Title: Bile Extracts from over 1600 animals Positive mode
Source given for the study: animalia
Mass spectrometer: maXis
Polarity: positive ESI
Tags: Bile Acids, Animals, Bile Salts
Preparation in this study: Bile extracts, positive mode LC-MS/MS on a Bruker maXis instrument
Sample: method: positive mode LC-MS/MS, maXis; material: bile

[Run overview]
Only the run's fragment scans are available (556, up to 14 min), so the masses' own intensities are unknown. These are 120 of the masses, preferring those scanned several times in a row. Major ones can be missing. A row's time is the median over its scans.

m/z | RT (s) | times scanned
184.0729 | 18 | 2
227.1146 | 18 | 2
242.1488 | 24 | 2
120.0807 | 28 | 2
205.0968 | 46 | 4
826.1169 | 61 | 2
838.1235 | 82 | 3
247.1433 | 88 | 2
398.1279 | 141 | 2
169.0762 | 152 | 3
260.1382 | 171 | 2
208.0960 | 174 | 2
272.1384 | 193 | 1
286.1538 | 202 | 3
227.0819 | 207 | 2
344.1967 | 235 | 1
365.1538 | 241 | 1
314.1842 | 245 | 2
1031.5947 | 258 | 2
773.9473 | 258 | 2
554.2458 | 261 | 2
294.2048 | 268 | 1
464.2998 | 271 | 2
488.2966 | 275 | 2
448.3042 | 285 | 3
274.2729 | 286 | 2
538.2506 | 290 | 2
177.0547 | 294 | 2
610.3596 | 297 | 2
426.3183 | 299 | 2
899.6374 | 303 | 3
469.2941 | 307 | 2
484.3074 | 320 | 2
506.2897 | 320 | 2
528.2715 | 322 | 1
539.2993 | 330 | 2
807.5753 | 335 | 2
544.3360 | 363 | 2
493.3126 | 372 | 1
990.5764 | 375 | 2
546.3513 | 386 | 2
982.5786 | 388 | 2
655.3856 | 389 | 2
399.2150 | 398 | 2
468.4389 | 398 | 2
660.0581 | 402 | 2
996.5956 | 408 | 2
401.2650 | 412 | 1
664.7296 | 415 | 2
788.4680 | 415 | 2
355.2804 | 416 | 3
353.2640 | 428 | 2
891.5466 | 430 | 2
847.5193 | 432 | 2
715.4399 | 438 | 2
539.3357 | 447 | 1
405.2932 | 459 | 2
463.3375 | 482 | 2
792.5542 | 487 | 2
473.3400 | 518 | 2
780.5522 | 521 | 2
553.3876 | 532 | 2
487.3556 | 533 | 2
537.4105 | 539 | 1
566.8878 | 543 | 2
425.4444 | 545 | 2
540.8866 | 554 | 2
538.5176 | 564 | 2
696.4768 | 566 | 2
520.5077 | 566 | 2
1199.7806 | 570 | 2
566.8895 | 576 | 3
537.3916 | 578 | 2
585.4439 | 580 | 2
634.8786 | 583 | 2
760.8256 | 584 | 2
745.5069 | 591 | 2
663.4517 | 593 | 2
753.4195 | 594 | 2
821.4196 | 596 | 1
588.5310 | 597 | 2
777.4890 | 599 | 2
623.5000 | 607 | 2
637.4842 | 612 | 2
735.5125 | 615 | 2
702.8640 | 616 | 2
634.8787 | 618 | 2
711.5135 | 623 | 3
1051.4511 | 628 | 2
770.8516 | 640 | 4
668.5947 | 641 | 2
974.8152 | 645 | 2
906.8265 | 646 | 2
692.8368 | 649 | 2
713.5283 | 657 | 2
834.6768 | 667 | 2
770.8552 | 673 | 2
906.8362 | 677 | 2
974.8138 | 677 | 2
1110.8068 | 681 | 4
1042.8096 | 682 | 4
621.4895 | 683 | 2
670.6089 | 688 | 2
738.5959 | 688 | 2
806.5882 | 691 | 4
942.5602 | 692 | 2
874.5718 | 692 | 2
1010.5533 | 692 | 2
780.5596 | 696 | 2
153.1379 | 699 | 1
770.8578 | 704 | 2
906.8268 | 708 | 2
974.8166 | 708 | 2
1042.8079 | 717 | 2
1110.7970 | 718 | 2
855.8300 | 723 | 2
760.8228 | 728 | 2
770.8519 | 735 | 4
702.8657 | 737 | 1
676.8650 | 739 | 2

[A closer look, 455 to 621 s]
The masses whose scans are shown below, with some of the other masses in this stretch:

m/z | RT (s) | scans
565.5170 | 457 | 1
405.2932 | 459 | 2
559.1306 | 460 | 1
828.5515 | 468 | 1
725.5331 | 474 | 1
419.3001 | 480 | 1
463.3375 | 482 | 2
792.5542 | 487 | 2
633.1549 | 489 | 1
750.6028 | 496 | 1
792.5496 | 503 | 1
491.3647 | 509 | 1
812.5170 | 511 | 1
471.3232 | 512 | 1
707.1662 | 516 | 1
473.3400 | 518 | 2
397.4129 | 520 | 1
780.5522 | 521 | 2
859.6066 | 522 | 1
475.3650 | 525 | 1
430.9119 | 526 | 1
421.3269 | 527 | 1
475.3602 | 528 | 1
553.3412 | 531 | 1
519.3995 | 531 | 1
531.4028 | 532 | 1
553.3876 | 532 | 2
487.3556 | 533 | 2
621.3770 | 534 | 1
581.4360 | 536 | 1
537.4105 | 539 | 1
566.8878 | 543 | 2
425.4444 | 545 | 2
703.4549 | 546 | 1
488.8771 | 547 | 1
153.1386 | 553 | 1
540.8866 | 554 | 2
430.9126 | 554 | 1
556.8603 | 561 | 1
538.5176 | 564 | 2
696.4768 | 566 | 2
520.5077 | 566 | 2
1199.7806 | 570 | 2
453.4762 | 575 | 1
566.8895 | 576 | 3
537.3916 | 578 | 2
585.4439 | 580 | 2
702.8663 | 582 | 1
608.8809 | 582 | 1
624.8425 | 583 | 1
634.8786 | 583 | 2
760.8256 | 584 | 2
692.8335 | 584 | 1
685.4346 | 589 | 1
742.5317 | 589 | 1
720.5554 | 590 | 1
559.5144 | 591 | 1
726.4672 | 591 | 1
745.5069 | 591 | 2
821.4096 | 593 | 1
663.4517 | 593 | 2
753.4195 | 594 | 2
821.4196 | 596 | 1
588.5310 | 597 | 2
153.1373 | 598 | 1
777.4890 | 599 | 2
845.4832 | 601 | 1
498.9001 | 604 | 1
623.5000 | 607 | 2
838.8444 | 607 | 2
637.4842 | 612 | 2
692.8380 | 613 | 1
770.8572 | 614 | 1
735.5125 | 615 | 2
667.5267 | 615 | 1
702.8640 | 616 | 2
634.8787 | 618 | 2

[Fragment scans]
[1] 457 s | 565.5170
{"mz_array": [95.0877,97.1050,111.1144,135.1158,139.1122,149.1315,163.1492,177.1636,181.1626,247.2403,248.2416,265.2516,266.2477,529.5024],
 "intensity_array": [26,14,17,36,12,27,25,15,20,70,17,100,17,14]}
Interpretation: Composition C36H69O4+; not identified further. Confidence 1.00. Class: Fatty Acyls.
Peak formulas, by exact mass:
- 135.1158 C10H15+
- 139.1122 C9H15O+
- 149.1315 C11H17+
- 163.1492 C12H19+
- 177.1636 C13H21+
- 247.2403 C18H31+
- 265.2516 C18H33O+
- 529.5024 C36H65O2+ loss of 2 H2O

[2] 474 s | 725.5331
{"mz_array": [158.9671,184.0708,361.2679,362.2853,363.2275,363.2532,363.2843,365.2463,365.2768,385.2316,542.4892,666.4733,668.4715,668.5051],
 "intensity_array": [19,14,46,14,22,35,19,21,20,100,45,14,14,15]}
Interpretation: Best ion formula, uncertain: C41H75NO7P+. What was isolated is the M+1 isotope of that ion. Confidence 0.71.

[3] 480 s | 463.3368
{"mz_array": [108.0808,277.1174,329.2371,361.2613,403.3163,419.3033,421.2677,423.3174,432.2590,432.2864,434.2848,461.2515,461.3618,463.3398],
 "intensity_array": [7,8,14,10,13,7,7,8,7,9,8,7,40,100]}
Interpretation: Precursor loses C2H4O2 to 403.3163. Fragments with one fitting formula: 108.0808 C7H10N+. No confident formula. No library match.

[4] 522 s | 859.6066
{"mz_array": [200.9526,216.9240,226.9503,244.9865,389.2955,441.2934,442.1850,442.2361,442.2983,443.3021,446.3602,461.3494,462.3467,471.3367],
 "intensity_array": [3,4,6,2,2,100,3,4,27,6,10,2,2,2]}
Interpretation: Composition C52H84NaO8+; not identified further. Confidence 0.99. Class: Benzene and substituted derivatives.
Peak formulas, by exact mass:
- 441.2934 C26H42NaO4+

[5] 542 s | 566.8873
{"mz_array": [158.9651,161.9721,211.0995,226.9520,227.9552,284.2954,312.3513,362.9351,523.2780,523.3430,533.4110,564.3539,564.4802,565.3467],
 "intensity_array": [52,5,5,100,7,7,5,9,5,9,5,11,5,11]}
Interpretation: Reads as salt cluster ion. Confidence 0.86.

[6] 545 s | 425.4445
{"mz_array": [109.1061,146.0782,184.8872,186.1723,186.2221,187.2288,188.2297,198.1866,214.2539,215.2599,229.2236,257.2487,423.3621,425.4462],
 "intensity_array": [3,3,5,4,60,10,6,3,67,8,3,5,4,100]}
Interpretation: [M+H]+ of C27H56N2O; a weak lead is 1-dodecyl-3-tetradecylurea, CCCCCCCCCCCCCCNC(=O)NCCCCCCCCCCCC or something close to it. Confidence 0.70. Class: Organic carbonic acids and derivatives. This scan alone may not settle the call.
Peak formulas, by exact mass:
- 186.2221 C12H28N+
- 198.1866 C12H24NO+
- 214.2539 C14H32N+
- 425.4462 C27H57N2O+ precursor

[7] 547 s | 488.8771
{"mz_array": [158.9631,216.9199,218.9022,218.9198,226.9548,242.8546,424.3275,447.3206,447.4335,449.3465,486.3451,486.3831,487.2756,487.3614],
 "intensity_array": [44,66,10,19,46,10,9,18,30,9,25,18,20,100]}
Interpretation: Reads as inorganic or metal-containing ion. This scan alone may not settle the call. Confidence 0.63.

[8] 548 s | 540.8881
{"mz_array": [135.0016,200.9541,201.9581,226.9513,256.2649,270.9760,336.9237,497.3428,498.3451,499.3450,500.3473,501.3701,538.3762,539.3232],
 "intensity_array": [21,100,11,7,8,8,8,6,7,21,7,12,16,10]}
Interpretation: Reads as inorganic or metal-containing ion. This scan alone may not settle the call. Confidence 0.78.

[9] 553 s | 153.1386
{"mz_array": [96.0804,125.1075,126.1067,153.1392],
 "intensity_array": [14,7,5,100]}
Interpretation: Composition C9H17N2+; not identified further. Confidence 0.92.
Peak formulas, by exact mass:
- 96.0804 C6H10N+ loss of C3H7N
- 125.1075 C7H13N2+ loss of C2H4
- 153.1392 C9H17N2+ precursor

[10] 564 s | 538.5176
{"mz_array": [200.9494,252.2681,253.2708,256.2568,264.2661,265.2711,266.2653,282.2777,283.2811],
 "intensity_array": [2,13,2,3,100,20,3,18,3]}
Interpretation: Fragments are those of a ceramide. Mass fits Cer 18:1;O2/16:0, C34H67NO3, as [M+H]+. Double-bond positions are not determined.
Peak formulas, by exact mass:
- 252.2681 C17H34N+
- 264.2661 C18H34N+
- 282.2777 C18H36NO+

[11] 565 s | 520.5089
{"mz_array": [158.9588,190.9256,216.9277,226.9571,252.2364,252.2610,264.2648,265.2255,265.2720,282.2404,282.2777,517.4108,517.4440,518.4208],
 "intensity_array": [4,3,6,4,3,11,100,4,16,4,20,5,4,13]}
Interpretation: Composition C34H66NO2+; not identified further. This scan alone may not settle the call. Some main peaks are unassigned, so the spectrum may be mixed.

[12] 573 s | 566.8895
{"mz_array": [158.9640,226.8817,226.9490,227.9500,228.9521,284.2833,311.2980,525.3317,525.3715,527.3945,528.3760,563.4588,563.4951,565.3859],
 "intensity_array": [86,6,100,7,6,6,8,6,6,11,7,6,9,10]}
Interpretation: Reads as salt cluster ion. Confidence 0.86.

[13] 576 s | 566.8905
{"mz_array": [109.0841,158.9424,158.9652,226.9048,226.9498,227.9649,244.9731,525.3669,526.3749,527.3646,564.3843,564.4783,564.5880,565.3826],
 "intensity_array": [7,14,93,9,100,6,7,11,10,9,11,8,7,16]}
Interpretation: Reads as salt cluster ion. Confidence 0.86.

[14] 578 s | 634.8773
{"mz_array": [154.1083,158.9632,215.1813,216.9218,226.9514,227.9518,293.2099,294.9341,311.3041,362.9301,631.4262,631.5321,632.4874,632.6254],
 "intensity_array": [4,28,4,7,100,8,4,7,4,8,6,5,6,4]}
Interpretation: Reads as salt cluster ion. Confidence 0.80.

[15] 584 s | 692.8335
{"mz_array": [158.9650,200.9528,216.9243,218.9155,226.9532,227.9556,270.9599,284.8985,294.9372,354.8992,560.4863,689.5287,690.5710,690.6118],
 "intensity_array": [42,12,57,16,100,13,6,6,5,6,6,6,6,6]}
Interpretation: Reads as inorganic or metal-containing ion. Confidence 0.80.

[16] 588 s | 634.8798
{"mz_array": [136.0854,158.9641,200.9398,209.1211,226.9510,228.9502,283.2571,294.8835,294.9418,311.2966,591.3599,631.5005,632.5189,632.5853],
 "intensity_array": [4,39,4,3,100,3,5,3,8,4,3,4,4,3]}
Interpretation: Reads as salt cluster ion. Confidence 0.80.

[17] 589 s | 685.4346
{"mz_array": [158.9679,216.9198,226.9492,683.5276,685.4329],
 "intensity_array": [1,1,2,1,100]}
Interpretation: Composition C42H63NaO4P+; not identified further. Another ion of the same compound would help confirm this.

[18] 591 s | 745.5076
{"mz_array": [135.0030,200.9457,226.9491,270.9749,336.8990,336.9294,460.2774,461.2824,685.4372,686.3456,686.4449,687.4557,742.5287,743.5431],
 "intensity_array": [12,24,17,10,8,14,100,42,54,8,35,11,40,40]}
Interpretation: Best ion formula, uncertain: C39H74N2O9P+. This scan alone may not settle the call.

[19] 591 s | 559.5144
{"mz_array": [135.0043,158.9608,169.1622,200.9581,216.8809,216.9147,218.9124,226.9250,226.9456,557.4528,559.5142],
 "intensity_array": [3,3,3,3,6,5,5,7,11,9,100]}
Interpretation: Reads as inorganic or metal-containing ion. This scan alone may not settle the call. Confidence 0.74.

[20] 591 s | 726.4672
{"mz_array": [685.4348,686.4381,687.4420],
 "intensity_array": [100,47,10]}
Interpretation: Best ion formula, uncertain: C32H74NO12P2+. Another ion of the same compound would help confirm this.

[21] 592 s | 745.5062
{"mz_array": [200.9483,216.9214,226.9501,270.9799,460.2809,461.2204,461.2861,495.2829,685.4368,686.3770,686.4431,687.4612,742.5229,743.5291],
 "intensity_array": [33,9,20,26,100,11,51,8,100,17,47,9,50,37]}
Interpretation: Best ion formula, uncertain: C39H74N2O9P+. This scan alone may not settle the call. Confidence 0.74.
Peak formulas, by exact mass:
- 460.2809 C23H43NO6P+
- 495.2829 C22H44N2O8P+
- 687.4612 C37H68O9P+ loss of C2H6N2

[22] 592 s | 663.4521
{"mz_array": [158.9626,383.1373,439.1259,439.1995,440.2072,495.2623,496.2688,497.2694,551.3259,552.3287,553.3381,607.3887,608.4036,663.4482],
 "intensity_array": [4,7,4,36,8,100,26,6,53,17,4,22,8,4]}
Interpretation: [M+H]+ of C42H63O4P, probably Tris(2,4-di-tert-butylphenyl)phosphate, CC(C)(C)c1ccc(OP(=O)(Oc2ccc(C(C)(C)C)cc2C(C)(C)C)Oc2ccc(C(C)(C)C)cc2C(C)(C)C)c(C(C)(C)C)c1. Confidence 0.82.
Peak formulas, by exact mass:
- 383.1373 C22H24O4P+
- 439.1995 C26H32O4P+
- 495.2623 C30H40O4P+ loss of C12H24
- 551.3259 C34H48O4P+ loss of C8H16
- 607.3887 C38H56O4P+ loss of C4H8
- 663.4482 C42H64O4P+ precursor
Ranked candidates for C42H63O4P [M+H]+:
- Tris(2,4-di-tert-butylphenyl)phosphate, CC(C)(C)c1ccc(OP(=O)(Oc2ccc(C(C)(C)C)cc2C(C)(C)C)Oc2ccc(C(C)(C)C)cc2C(C)(C)C)c(C(C)(C)C)c1 0.82
- not listed 0.18

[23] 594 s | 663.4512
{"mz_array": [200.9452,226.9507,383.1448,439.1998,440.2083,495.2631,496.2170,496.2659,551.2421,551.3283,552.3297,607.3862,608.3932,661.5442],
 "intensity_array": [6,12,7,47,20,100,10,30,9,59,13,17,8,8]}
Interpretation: [M+H]+ of C42H63O4P, probably Tris(2,4-di-tert-butylphenyl)phosphate, CC(C)(C)c1ccc(OP(=O)(Oc2ccc(C(C)(C)C)cc2C(C)(C)C)Oc2ccc(C(C)(C)C)cc2C(C)(C)C)c(C(C)(C)C)c1. Confidence 0.81. Class: Organic phosphoric acids and derivatives.
Peak formulas, by exact mass:
- 439.1998 C26H32O4P+
- 495.2631 C30H40O4P+ loss of C12H24
- 551.3283 C34H48O4P+ loss of C8H16
- 607.3862 C38H56O4P+ loss of C4H8
Ranked candidates for C42H63O4P [M+H]+:
- Tris(2,4-di-tert-butylphenyl)phosphate, CC(C)(C)c1ccc(OP(=O)(Oc2ccc(C(C)(C)C)cc2C(C)(C)C)Oc2ccc(C(C)(C)C)cc2C(C)(C)C)c(C(C)(C)C)c1 0.81
- not listed 0.19

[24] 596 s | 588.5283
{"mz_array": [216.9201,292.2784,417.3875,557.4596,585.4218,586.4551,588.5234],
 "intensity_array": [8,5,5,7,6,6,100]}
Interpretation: Reads as inorganic or metal-containing ion. This scan alone may not settle the call. Confidence 0.78.

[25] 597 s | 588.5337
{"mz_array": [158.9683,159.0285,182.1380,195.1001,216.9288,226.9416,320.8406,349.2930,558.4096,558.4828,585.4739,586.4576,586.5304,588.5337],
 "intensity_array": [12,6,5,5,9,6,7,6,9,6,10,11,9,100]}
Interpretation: Composition C36H71NNaO3+; not identified further. Another ion of the same compound would help confirm this.

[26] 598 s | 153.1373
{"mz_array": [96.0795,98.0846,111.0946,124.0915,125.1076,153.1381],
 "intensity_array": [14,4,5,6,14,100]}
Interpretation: Composition C9H17N2+; not identified further. Confidence 1.00. Class: Azepanes.
Peak formulas, by exact mass:
- 96.0795 C6H10N+ loss of C3H7N
- 125.1076 C7H13N2+ loss of C2H4
- 153.1381 C9H17N2+ precursor

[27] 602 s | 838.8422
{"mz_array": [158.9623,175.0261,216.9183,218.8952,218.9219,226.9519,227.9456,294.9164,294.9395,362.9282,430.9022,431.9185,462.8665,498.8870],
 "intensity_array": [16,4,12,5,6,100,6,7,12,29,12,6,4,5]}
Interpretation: Reads as salt cluster ion. This scan alone may not settle the call. Confidence 0.85.

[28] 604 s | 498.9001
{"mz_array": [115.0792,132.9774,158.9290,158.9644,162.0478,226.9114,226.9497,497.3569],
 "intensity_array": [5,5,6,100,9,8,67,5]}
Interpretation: Reads as salt cluster ion. Confidence 0.80.

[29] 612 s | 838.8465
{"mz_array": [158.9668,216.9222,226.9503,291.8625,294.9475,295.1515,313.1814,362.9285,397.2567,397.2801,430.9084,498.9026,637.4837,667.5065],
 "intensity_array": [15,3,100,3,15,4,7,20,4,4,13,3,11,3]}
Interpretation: Reads as salt cluster ion (C12H8O20F6Na11+). Confidence 0.89.

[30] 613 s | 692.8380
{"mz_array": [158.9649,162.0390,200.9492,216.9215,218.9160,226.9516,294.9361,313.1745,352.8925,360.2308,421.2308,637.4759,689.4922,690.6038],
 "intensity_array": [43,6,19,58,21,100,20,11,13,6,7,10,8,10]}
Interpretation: Reads as inorganic or metal-containing ion. Confidence 0.80.

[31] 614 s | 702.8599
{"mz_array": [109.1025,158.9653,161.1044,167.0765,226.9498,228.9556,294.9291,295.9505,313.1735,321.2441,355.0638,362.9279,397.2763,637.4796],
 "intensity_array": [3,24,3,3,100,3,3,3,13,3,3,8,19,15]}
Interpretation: Reads as salt cluster ion. This scan alone may not settle the call. Confidence 0.80.

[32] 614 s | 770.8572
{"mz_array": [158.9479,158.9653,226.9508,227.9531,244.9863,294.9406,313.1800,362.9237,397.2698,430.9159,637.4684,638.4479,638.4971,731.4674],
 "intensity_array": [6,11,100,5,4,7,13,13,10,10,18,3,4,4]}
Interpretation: Reads as salt cluster ion (C11H7O18F6Na10+). Confidence 0.90.

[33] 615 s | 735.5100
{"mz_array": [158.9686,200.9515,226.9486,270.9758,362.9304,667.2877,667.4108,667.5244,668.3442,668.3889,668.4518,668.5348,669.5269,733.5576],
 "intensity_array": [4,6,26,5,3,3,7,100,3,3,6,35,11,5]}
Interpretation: Ranked ion formulas (unconfirmed): C39H77O8P2+, score 0.08. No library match.

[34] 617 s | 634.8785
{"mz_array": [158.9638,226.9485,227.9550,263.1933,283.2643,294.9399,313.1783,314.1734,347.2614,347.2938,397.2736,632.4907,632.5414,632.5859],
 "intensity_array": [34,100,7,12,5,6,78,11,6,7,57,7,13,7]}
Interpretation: Reads as salt cluster ion. This scan alone may not settle the call. Confidence 0.76.

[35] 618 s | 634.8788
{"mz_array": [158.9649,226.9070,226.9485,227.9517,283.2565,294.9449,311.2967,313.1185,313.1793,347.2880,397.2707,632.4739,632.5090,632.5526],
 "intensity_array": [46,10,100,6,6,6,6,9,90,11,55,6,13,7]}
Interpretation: Reads as salt cluster ion. This scan alone may not settle the call. Confidence 0.78.

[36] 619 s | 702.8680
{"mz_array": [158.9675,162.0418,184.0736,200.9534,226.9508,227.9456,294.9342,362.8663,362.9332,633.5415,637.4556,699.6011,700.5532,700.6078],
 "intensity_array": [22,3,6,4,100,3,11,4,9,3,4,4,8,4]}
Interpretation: Reads as salt cluster ion. Confidence 0.64.

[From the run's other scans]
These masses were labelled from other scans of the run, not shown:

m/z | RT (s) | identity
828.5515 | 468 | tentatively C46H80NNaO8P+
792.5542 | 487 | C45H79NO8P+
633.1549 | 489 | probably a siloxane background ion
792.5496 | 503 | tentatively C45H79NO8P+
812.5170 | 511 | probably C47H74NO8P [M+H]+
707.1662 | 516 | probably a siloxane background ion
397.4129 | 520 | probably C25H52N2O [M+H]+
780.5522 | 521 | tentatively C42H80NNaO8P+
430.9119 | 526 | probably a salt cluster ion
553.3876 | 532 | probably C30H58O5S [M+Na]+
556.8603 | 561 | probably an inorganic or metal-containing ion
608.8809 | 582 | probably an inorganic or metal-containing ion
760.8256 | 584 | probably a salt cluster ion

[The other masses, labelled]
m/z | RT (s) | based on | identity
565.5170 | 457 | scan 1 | C36H69O4+
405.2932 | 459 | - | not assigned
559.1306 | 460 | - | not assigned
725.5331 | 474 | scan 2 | perhaps an isotope peak of C41H75NO7P+
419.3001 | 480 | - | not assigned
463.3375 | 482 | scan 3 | not assigned
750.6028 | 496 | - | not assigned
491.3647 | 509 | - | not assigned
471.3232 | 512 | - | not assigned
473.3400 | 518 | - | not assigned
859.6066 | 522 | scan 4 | C52H84NaO8+
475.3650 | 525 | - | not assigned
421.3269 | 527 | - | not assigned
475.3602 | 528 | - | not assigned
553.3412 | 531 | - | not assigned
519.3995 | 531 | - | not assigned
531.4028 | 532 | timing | probably [M+H]+ of the molecule that gives 553.3876 (C30H58O5S)
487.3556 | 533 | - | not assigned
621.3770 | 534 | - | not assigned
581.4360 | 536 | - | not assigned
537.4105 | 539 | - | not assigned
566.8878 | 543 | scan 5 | probably a salt cluster ion
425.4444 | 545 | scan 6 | tentatively 1-dodecyl-3-tetradecylurea or an isomer, C27H56N2O [M+H]+, usually a lab contaminant
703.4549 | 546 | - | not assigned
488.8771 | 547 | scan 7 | probably an inorganic or metal-containing ion
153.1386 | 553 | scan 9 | C9H17N2+
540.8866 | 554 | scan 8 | probably an inorganic or metal-containing ion
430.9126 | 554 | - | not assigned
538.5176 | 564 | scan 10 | Cer 18:1;O2/16:0, C34H67NO3 [M+H]+
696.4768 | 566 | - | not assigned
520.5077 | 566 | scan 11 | probably C34H66NO2+ (the spectrum may be mixed)
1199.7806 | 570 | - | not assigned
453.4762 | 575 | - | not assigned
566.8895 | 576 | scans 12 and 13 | probably a salt cluster ion
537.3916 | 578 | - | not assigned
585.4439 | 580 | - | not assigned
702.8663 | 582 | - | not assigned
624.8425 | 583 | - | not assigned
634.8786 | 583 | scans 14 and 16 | probably a salt cluster ion
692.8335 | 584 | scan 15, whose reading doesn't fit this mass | not assigned
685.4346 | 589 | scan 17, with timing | probably [M+Na]+ of the molecule that gives 663.4517 (likely Tris(2,4-di-tert-butylphenyl)phosphate), usually a lab contaminant
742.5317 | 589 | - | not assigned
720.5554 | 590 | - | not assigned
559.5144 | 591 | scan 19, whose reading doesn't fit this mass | not assigned
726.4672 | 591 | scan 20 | tentatively C32H74NO12P2+
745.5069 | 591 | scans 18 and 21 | tentatively C39H74N2O9P+
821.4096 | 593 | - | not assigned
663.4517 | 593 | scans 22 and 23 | likely Tris(2,4-di-tert-butylphenyl)phosphate, C42H63O4P [M+H]+, usually a lab contaminant
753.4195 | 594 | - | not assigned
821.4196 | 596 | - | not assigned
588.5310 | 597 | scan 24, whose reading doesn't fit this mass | not assigned
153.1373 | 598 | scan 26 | C9H17N2+
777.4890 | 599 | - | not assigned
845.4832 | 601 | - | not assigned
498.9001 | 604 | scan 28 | probably a salt cluster ion
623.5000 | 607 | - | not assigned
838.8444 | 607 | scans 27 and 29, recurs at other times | probably a salt cluster ion (perhaps background, or a peak's tail)
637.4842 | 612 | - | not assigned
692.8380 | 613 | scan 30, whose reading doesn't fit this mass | not assigned
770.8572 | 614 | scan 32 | probably a salt cluster ion
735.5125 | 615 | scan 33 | not assigned
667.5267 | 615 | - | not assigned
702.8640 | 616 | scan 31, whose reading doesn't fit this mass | not assigned
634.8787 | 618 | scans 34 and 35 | probably a salt cluster ion

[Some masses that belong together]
- At 532 s, 2 masses probably come from one molecule, C30H58O5S: 553.3876 [M+Na]+ and 531.4028 [M+H]+.
- At 593 s, 2 masses probably come from one molecule, likely Tris(2,4-di-tert-butylphenyl)phosphate (C42H63O4P), usually a lab contaminant: 663.4517 [M+H]+ and 685.4346 [M+Na]+.